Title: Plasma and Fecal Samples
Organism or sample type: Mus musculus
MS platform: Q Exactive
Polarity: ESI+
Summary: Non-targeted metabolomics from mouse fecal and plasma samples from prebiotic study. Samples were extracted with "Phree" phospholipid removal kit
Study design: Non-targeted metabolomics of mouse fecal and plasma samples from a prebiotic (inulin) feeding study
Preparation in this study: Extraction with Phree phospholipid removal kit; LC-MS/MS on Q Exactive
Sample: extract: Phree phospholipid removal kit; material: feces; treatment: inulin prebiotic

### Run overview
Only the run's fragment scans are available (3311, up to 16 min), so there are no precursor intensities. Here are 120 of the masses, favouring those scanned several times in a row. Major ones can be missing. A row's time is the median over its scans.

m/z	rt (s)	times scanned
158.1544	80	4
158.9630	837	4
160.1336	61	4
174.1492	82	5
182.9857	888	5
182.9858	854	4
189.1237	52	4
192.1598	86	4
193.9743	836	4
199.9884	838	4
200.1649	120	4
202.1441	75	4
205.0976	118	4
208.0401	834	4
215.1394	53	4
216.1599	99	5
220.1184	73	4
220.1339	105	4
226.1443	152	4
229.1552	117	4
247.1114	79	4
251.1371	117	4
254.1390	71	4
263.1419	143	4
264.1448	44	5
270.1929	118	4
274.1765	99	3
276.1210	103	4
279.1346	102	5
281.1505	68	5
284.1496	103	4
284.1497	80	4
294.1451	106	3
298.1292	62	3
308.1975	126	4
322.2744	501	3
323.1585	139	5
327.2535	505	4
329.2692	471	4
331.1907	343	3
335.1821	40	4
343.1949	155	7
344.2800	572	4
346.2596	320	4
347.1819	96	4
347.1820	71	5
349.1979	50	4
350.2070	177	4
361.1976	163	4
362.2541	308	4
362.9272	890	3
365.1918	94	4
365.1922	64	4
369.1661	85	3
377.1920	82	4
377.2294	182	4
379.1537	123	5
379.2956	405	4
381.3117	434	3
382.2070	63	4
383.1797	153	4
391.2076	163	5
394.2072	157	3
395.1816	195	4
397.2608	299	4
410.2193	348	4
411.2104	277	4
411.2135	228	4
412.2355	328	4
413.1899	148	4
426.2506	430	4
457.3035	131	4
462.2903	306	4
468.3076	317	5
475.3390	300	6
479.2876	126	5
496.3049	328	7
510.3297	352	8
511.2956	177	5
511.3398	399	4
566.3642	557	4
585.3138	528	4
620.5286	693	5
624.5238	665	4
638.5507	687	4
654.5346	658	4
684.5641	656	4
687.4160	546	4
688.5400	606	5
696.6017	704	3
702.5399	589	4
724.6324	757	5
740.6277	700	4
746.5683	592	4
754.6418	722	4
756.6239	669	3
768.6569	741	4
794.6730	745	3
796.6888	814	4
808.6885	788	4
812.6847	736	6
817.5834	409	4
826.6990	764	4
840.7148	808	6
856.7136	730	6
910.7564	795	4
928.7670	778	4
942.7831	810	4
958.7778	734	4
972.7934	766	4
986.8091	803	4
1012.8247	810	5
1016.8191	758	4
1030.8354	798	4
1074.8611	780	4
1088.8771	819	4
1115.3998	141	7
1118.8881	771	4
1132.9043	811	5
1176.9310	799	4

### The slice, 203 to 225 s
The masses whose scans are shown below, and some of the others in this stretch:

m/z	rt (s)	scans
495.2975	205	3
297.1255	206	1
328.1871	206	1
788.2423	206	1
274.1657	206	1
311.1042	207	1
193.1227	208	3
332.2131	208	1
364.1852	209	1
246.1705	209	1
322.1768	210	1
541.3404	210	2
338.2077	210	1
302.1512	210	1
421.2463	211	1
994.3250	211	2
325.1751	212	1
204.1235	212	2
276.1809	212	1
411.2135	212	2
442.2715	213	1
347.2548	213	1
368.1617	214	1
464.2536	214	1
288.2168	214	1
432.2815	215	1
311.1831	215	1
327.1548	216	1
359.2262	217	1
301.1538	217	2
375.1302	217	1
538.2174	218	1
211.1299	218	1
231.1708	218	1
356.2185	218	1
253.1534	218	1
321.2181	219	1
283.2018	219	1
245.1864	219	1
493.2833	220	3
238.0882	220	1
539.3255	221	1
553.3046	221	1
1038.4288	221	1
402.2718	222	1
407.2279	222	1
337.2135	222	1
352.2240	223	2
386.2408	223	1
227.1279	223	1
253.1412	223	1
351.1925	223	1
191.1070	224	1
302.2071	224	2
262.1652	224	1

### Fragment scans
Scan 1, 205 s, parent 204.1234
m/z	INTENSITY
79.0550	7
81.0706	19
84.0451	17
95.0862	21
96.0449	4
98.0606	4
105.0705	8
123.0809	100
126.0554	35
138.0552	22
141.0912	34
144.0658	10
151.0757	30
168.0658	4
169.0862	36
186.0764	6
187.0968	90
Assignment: The ion is C9H18NO4+. Estimated probability 1.00.

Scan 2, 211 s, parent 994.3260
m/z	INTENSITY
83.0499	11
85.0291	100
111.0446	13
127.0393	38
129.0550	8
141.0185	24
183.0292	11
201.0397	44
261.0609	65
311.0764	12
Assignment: Fragment formulas: 261.0609 C10H13O8+, 201.0397 C8H9O6+, 127.0393 C6H7O3+, 85.0291 C4H5O2+. Best ion formula, uncertain: C38H60NO29+. Estimated probability 0.51.

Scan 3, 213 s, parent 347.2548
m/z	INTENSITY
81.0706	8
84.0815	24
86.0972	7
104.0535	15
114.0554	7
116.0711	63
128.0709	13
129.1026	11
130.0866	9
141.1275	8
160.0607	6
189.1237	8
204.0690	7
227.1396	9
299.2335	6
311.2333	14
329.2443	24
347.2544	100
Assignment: Assigned ions: 329.2443 C17H33N2O4+, 311.2333 C17H31N2O3+, 129.1026 C6H13N2O+, 128.0709 C6H10NO2+, 116.0711 C5H10NO2+, 84.0815 C5H10N+. Best ion formula, uncertain: C17H35N2O5+. Estimated probability 0.67.
Candidates for C17H34N2O5 [M+H]+, with the chance of each: 0.48 N(2)-acetyl-N(6)-(1,4-dihydroxynonan-3-yl)-lysine, CCCCCC(O)C(CCO)NCCCCC(NC(C)=O)C(=O)O | 0.52 something else

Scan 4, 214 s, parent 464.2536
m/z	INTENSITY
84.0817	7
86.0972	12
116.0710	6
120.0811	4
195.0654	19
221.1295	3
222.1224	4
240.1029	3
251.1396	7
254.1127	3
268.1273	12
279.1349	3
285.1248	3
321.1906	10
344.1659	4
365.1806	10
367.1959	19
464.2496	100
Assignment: Fragments with one fitting formula: 120.0811 C8H10N+, 116.0710 C5H10NO2+, 86.0972 C5H12N+, 84.0817 C5H10N+. Often a marker: 120.0811 (phenylalanine immonium), 86.0972 (leucine or isoleucine immonium), 84.0817 (lysine or pipecolate immonium); isomers are possible.

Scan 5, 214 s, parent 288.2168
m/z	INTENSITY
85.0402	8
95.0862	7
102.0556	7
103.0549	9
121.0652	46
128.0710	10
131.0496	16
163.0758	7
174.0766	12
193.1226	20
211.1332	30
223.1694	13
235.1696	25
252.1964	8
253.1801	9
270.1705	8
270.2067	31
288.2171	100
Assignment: Assigned ions: 270.2067 C15H28NO3+, 211.1332 C12H19O3+, 121.0652 C8H9O+. The ion is C15H30NO4+. Estimated probability 1.00.

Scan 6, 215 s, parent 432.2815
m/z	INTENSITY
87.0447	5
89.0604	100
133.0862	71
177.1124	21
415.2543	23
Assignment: Mass differences fit NH3 to 415.2543. [M+NH4]+ of C18H38O10, probably Nonaethylene glycol, OCCOCCOCCOCCOCCOCCOCCOCCOCCO. Estimated probability 0.88. Likely class: Organooxygen compounds.
Candidates for C18H38O10 [M+NH4]+, with the chance of each: 0.88 Nonaethylene glycol, OCCOCCOCCOCCOCCOCCOCCOCCOCCO | 0.12 something else

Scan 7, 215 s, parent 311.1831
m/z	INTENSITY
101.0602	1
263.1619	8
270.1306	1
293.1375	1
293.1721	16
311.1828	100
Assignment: Mass differences fit H2O to 293.1721. Fragment formulas: 293.1721 C15H26NaO4+, 263.1619 C14H24NaO3+, 101.0602 C5H9O2+. Best ion formula, uncertain: C15H28NaO5+. Estimated probability 0.78.

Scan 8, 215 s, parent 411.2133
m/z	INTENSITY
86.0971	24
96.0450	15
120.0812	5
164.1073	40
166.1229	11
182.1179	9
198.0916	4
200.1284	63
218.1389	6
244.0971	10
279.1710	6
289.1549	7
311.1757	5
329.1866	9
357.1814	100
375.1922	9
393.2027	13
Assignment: Assigned product ions: 357.1814 C20H25N2O4+, 200.1284 C10H18NO3+. Likely formula C20H30N2O7 ([M+H]+, ion C20H31N2O7+). Estimated probability 0.96. Likely class: Carboxylic acids and derivatives.

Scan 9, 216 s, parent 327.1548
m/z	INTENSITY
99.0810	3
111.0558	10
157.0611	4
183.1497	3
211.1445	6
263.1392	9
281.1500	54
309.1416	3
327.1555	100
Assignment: Likely formula C15H22N2O6 ([M+H]+, ion C15H23N2O6+). Estimated probability 0.72.

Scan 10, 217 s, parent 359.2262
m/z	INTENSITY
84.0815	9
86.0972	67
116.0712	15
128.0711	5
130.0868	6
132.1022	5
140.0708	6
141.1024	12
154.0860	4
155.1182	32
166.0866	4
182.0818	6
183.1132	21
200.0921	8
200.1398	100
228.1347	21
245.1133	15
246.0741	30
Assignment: Fragments with one fitting formula: 132.1022 C6H14NO2+, 130.0868 C6H12NO2+, 116.0712 C5H10NO2+, 86.0972 C5H12N+, 84.0815 C5H10N+. Often a marker: 86.0972 (leucine or isoleucine immonium); isomers are possible.

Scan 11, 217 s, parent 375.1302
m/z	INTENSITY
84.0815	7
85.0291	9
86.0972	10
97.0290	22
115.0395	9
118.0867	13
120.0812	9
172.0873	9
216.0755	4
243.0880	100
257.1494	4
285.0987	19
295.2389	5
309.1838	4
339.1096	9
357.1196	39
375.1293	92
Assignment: Fragments: 357.1196 C17H17N4O5+, 97.0290 C5H5O2+. Likely formula C17H18N4O6 ([M+H]+, ion C17H19N4O6+). Estimated probability 0.94. Likely class: Pteridines and derivatives.
Candidates for C17H18N4O6 [M+H]+, with the chance of each: 0.11 Vitamin B2 aldehyde, Cc1cc2nc3c(=O)[nH]c(=O)nc-3n(CC(O)C(O)C(O)C=O)c2cc1C | 0.03 Cc1cc2nc3c(=O)[nH]c(=O)nc-3n(CC3OC(O)C(O)C3O)c2cc1C | 0.86 something else

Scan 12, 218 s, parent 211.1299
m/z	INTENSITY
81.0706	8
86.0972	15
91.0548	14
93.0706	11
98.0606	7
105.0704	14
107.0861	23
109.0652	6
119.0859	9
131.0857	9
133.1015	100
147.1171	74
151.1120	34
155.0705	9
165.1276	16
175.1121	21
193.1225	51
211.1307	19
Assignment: No confident match or formula.

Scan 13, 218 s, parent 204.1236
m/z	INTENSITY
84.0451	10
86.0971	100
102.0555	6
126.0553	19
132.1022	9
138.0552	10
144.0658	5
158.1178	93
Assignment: The ion is C9H18NO4+. Estimated probability 1.00. Likely class: Carboxylic acids and derivatives.

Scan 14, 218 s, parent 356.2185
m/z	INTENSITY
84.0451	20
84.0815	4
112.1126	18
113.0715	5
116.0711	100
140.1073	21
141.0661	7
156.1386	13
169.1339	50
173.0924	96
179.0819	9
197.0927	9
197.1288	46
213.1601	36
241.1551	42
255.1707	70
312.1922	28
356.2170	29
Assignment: Fragment formulas: 173.0924 C7H13N2O3+, 116.0711 C5H10NO2+. Best ion formula, uncertain: C17H30N3O5+. Estimated probability 0.54.

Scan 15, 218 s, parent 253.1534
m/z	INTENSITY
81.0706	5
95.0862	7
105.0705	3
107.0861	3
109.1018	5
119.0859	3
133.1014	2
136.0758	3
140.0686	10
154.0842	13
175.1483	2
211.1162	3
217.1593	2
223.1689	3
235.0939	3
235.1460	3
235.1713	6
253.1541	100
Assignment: [M+Na]+ of C11H22N2O3; probably H-Ile-Val-OH, CCC(C)C(N)C(=O)NC(C(=O)O)C(C)C or a near isomer. Estimated probability 0.74. Likely class: Carboxylic acids and derivatives. This ion alone may not settle the call.

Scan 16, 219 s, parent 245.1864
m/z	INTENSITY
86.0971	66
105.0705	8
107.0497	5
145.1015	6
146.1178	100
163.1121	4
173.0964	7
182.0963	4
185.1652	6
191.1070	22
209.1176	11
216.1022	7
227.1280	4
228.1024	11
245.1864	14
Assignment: Likely formula C12H24N2O3 ([M+H]+, ion C12H25N2O3+). Estimated probability 0.83. Likely class: Carboxylic acids and derivatives.

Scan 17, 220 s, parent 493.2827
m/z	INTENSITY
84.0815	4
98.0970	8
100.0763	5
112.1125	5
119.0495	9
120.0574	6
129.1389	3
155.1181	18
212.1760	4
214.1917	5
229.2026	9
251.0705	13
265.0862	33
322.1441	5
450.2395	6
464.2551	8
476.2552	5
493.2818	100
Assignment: [M+H]+ of C28H36N4O4; a weak lead is O=C1C2c3cc(ccc3OC2c2ccc(O)cc2)C2CC(O)=NCCCN1CCCCNCCCN2 or something close to it. Estimated probability 0.52. Likely class: 2-arylbenzofuran flavonoids.
Candidates for C28H36N4O4 [M+H]+, with the chance of each: 0.35 O=C1C2c3cc(ccc3OC2c2ccc(O)cc2)C2CC(O)=NCCCN1CCCCNCCCN2 | 0.12 O=C1CC2NCCCNCCCCN(CCCN1)C(=O)C=Cc1ccc(O)c(c1)Oc1ccc2cc1 | 0.11 O=C1CC2NCCCNCCCCN(CCCN1)C(=O)C1c3c(cccc32)OC1c1ccc(O)cc1 | 0.06 O=C1CC2NCCCCNCCCN(CCCN1)C(=O)C1c3cc2ccc3OC1c1ccc(O)cc1 | 0.36 something else

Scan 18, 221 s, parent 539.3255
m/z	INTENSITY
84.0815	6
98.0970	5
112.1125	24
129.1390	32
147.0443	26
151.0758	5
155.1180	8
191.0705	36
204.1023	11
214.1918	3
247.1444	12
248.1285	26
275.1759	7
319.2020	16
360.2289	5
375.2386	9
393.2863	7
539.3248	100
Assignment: Assigned ions: 319.2020 C18H27N2O3+, 248.1285 C14H18NO3+, 191.0705 C11H11O3+, 147.0443 C9H7O2+, 129.1390 C7H17N2+, 112.1125 C7H14N+. Likely formula C30H42N4O5 ([M+H]+, ion C30H43N4O5+). Estimated probability 0.97.
Candidates for C30H42N4O5 [M+H]+, with the chance of each: 0.13 COc1ccc(C=CC(=O)N2CCCCNCCCNC(c3ccc(O)cc3)CC(=O)NCCC2)cc1OC (in silico) | 0.87 something else

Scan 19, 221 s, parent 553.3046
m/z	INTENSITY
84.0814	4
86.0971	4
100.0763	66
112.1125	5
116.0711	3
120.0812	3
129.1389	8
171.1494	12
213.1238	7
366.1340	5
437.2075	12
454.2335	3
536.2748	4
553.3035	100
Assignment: Tentative formulas, best first: C24H42N8O5P+ 0.85; C30H41N4O6+ 0.15. Top candidate: [M+H]+ of C24H41N8O5P. If C24H42N8O5P+: peaks explained: 437.2075 C19H30N6O4P+, 171.1494 C9H19N2O+, 129.1389 C7H17N2+, 100.0763 C5H10NO+.

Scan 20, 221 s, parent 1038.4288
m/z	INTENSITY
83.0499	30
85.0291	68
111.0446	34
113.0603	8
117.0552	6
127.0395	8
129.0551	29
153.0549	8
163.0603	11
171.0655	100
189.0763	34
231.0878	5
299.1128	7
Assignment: Fragments with one fitting formula: 129.0551 C6H9O3+, 127.0395 C6H7O3+, 111.0446 C6H7O2+, 85.0291 C4H5O2+, 83.0499 C5H7O+.

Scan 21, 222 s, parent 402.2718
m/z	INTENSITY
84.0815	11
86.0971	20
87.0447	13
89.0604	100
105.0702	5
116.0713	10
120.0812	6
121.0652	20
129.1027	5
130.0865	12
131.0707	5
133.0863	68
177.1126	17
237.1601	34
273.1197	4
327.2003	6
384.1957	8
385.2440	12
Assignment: Likely formula C17H36O9 ([M+NH4]+, ion C17H40NO9+). A better scan would help confirm this. Estimated probability 0.77.
Candidates for C17H36O9 [M+NH4]+, with the chance of each: 0.17 COCCOCCOCCOCCOCCOCCOCCOCCO | 0.04 OCCOCCOCCOCCCOCCOCCOCCOCCO (in silico) | 0.79 something else

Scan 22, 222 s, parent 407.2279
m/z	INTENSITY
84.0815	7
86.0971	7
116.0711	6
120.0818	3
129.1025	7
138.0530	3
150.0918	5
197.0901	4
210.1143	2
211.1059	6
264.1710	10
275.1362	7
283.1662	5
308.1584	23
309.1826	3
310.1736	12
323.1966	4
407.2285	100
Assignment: Appears at about the same time as scan 21, and together they fit one molecule, C17H36O9, as [M+NH4]+ there and [M+Na]+ here. Without that clue: Best ion formula, uncertain: C18H32N4NaO5+. Estimated probability 0.54.

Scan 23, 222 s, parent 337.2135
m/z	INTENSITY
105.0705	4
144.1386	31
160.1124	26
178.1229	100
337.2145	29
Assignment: Fragments: 178.1229 C11H16NO+, 144.1386 C8H18NO+. Likely formula C18H28N2O4 ([M+H]+, ion C18H29N2O4+). Estimated probability 0.82.

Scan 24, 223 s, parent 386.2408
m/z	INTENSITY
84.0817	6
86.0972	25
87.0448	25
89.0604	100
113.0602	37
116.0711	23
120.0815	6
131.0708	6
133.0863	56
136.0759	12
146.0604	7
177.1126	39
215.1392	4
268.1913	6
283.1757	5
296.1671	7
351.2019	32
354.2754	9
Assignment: Best ion formula, uncertain: C16H36NO9+. A better scan would help confirm this. Estimated probability 0.82.

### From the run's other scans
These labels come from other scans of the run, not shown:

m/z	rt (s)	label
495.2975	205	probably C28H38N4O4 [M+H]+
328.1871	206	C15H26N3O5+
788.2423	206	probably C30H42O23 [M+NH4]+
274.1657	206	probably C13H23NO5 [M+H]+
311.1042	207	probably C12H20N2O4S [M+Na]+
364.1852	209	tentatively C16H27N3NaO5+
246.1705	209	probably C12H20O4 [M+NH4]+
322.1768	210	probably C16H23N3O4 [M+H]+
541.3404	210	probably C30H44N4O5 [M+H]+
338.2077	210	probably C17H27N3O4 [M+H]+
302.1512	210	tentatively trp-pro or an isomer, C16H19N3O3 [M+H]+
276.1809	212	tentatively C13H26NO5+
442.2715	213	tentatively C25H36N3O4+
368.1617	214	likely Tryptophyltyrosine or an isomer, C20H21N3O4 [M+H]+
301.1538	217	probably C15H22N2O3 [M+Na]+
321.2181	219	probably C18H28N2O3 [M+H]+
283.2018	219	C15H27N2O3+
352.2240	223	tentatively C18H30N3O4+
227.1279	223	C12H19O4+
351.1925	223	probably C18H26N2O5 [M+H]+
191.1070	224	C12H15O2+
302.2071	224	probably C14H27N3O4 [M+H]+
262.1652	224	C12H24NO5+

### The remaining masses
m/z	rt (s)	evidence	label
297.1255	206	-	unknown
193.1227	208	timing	probably [M+H-2H2O]+ of the molecule that gives 246.1705 (C12H20O4)
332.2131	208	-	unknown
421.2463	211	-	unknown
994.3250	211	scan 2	tentatively C38H60NO29+
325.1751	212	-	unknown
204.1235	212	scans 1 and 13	C9H18NO4+
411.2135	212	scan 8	probably C20H30N2O7 [M+H]+
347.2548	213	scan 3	tentatively C17H35N2O5+
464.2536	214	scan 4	unknown
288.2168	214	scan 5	C15H30NO4+
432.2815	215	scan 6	likely Nonaethylene glycol, C18H38O10 [M+NH4]+, usually a lab contaminant
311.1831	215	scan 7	tentatively C15H28NaO5+
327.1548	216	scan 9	probably C15H22N2O6 [M+H]+
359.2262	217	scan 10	unknown
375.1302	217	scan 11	probably C17H18N4O6 [M+H]+
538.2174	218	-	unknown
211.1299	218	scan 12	unknown
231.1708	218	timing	probably [M+H]+ of the molecule that gives 253.1534 (likely H-Ile-Val-OH or an isomer)
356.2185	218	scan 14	tentatively C17H30N3O5+
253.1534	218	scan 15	likely H-Ile-Val-OH or an isomer, C11H22N2O3 [M+Na]+
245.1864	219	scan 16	probably C12H24N2O3 [M+H]+
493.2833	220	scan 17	tentatively O=C1C2c3cc(ccc3OC2c2ccc(O)cc2)C2CC(O)=NCCCN1CCCCNCCCN2 or an isomer, C28H36N4O4 [M+H]+
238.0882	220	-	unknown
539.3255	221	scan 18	probably C30H42N4O5 [M+H]+
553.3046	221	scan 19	unknown
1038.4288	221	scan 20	unknown
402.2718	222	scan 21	probably C17H36O9 [M+NH4]+
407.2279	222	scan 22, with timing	tentatively C18H32N4NaO5+, though it may just be [M+Na]+ of the molecule that gives 402.2718 (C17H36O9)
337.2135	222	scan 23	probably C18H28N2O4 [M+H]+
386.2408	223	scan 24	tentatively C16H36NO9+
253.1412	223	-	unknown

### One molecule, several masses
- At 209 s, 2 masses probably come from one molecule, C12H20O4: 246.1705 [M+NH4]+ and 193.1227 [M+H-2H2O]+.
- At 218 s, 2 masses probably come from one molecule, likely H-Ile-Val-OH or an isomer (C11H22N2O3): 253.1534 [M+Na]+ and 231.1708 [M+H]+.